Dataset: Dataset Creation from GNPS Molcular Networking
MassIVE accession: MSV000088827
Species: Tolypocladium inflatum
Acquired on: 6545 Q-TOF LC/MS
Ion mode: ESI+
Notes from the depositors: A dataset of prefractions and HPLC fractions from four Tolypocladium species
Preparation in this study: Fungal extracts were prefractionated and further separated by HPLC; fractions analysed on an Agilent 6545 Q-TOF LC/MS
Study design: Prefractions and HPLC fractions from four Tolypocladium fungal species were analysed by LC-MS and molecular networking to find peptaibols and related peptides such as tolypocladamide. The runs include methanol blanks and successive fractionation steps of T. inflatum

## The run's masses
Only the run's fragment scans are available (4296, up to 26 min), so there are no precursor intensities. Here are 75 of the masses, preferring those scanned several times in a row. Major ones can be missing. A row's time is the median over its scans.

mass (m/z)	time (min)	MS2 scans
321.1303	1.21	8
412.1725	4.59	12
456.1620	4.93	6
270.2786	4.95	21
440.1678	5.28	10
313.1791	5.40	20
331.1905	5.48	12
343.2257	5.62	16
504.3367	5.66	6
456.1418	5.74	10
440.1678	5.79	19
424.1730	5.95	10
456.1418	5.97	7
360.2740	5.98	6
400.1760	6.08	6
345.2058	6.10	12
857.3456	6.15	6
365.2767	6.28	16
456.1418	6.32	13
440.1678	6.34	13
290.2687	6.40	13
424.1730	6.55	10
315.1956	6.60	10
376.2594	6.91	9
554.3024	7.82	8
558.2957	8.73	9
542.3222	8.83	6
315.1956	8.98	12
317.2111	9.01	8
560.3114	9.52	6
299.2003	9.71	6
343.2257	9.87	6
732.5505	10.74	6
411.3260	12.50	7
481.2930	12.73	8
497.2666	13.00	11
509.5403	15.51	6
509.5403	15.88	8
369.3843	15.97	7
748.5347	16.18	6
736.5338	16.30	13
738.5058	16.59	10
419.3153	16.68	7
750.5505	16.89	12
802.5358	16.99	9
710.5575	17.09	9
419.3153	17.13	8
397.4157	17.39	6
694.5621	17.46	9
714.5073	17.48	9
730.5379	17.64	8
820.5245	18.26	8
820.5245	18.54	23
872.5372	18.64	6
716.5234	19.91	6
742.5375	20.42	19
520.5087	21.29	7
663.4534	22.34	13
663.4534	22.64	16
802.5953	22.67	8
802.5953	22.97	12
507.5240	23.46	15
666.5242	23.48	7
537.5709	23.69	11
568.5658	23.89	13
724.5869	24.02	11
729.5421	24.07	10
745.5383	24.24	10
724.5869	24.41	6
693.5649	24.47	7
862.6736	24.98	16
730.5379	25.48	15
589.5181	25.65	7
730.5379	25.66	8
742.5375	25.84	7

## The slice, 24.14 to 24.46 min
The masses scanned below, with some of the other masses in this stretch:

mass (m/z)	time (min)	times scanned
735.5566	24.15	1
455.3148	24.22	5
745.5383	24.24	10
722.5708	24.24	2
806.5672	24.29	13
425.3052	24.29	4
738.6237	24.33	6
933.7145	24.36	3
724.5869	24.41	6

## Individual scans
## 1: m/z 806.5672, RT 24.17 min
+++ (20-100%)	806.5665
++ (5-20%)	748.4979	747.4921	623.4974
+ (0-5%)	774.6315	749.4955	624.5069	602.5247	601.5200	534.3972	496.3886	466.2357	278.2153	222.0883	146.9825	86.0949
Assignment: Best ion formula, uncertain: C44H82NNaO8P+.

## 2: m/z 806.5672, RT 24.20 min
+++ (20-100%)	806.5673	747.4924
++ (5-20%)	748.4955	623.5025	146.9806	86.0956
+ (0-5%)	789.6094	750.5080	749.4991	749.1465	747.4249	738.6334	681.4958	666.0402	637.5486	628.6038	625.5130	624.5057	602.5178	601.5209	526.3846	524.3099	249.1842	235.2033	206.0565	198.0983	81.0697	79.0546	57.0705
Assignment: Best ion formula, uncertain: C44H82NNaO8P+.
Annotated peaks: 57.0705 C4H9+ | 79.0546 C6H7+ | 81.0697 C6H9+ | 86.0956 C5H12N+ | 235.2033 C14H28NaO+ | 249.1842 C16H25O2+ | 747.4924 C41H73NaO8P+ (loss of C3H9N) | 806.5673 C44H82NNaO8P+ precursor

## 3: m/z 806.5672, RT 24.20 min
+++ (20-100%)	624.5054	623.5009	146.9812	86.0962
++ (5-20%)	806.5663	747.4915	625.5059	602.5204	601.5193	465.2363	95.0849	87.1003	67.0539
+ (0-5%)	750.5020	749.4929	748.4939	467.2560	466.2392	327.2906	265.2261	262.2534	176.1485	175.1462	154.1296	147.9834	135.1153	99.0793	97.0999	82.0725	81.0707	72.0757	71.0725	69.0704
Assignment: Ion C44H82NNaO8P+, likely [M+Na]+ of C44H82NO8P; structure open.
Annotated peaks: 67.0539 C5H7+ | 81.0707 C6H9+ | 86.0962 C5H12N+ | 95.0849 C7H11+ | 146.9812 C2H5NaO4P+ | 465.2363 C23H39NaO6P+ | 601.5193 C39H69O4+ | 747.4915 C41H73NaO8P+ (loss of C3H9N) | 806.5663 C44H82NNaO8P+ precursor

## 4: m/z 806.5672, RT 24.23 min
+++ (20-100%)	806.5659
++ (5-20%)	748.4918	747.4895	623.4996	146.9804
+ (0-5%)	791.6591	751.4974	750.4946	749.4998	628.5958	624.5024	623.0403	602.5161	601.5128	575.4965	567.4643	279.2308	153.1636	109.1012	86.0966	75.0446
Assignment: Best ion formula, uncertain: C44H82NNaO8P+.

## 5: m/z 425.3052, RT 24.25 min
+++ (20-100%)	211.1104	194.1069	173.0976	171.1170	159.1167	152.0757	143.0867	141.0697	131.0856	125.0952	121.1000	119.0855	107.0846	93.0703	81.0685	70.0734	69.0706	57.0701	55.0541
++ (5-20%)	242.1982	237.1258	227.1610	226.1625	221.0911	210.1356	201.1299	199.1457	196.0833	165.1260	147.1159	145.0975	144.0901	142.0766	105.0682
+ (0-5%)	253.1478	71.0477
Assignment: Best ion formula, uncertain: C28H41O3+.
Annotated peaks: 55.0541 C4H7+ | 57.0701 C4H9+ | 69.0706 C5H9+ | 93.0703 C7H9+ | 107.0846 C8H11+ | 119.0855 C9H11+ | 125.0952 C8H13O+ | 131.0856 C10H11+ | 141.0697 C11H9+ | 147.1159 C11H15+ | 159.1167 C12H15+ | 171.1170 C13H15+

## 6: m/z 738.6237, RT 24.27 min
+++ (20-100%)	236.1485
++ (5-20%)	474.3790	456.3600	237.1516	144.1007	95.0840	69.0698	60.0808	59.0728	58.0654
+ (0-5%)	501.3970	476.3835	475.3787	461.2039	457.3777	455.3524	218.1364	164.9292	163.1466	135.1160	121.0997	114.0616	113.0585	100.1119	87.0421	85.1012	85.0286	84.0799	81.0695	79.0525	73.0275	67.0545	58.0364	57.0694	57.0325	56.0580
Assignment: DGTS or DGTA betaine lipid; DGTS 34:1; C44H83NO7; [M+H]+.
Annotated peaks: 57.0694 C4H9+ | 58.0654 C3H8N+ | 69.0698 C5H9+ | 73.0275 C3H5O2+ | 81.0695 C6H9+ | 85.1012 C6H13+ | 236.1485 C10H22NO5+ | 474.3790 C26H52NO6+

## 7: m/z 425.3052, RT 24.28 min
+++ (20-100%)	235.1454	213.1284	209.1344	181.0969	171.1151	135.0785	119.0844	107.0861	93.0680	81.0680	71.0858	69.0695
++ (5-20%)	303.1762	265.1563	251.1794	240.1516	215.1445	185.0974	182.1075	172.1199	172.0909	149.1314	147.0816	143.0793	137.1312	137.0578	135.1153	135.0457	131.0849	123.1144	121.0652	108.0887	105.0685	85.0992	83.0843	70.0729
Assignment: The ion is C28H41O3+.

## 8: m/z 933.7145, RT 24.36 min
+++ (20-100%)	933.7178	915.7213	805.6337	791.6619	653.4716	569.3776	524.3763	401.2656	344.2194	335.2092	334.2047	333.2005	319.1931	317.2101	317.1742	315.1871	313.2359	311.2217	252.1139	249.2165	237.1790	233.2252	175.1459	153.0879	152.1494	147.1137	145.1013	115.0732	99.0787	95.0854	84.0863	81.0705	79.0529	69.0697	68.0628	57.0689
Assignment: Best ion formula, uncertain: C57H98NaO8+. This spectrum alone may not be enough to confirm it.

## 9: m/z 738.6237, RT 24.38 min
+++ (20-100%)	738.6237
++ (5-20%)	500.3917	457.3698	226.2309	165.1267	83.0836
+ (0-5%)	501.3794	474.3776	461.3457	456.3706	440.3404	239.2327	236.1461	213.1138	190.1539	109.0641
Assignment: Best ion formula, uncertain: C44H84NO7+. A better scan would help confirm this.

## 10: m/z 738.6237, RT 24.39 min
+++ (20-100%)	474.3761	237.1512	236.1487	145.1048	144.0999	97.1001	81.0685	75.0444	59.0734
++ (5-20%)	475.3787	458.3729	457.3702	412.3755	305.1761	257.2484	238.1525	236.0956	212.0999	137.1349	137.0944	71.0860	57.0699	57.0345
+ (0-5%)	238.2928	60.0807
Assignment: Best ion formula, uncertain: C44H84NO7+.
Annotated peaks: 57.0699 C4H9+ | 71.0860 C5H11+ | 75.0444 C3H7O2+ | 236.1487 C10H22NO5+ | 257.2484 C16H33O2+

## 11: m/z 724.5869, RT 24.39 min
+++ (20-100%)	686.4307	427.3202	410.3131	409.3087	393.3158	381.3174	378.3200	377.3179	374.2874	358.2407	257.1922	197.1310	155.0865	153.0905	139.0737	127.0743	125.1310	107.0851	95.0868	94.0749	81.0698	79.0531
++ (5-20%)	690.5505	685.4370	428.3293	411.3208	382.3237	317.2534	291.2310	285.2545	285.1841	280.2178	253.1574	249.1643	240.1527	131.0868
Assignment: Small ions: 107.0851 C8H11+, 81.0698 C6H9+.

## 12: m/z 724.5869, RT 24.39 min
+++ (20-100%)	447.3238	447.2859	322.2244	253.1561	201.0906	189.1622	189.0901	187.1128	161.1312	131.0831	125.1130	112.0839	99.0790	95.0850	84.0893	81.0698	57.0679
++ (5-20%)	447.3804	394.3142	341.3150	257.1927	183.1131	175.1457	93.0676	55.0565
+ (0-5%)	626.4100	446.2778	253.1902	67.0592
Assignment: Small ions: 95.0850 C7H11+, 81.0698 C6H9+.

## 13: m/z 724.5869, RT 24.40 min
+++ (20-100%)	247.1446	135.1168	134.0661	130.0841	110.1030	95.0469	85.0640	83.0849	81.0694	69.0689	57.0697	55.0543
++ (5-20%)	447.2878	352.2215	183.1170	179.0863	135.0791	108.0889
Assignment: Small ions: 135.1168 C10H15+, 81.0694 C6H9+, 57.0697 C4H9+, 55.0543 C4H7+.

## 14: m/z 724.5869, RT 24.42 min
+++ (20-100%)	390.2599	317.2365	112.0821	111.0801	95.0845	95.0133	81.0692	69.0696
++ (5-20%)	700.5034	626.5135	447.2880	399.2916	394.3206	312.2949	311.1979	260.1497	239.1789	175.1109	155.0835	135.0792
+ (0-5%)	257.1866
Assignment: Small ions: 111.0801 C7H11O+, 95.0133 C5H3O2+, 69.0696 C5H9+.

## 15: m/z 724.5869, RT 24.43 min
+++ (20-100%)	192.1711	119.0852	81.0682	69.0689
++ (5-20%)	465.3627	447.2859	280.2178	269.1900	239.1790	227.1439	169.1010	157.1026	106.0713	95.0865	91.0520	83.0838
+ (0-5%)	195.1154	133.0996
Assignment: Small ions: 169.1010 C13H13+, 119.0852 C9H11+.

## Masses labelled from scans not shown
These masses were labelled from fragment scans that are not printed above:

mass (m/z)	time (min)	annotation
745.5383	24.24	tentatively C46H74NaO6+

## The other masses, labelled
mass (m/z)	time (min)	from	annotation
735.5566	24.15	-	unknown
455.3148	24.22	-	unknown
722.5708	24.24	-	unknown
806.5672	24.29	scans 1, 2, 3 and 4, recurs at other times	probably C44H82NO8P [M+Na]+ (perhaps background, or a peak's tail)
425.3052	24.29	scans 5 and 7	tentatively C28H41O3+
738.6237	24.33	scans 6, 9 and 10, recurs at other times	DGTS 34:1, C44H83NO7 [M+H]+ (perhaps background, or a peak's tail)
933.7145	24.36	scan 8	tentatively C57H98NaO8+
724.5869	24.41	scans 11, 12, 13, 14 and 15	unknown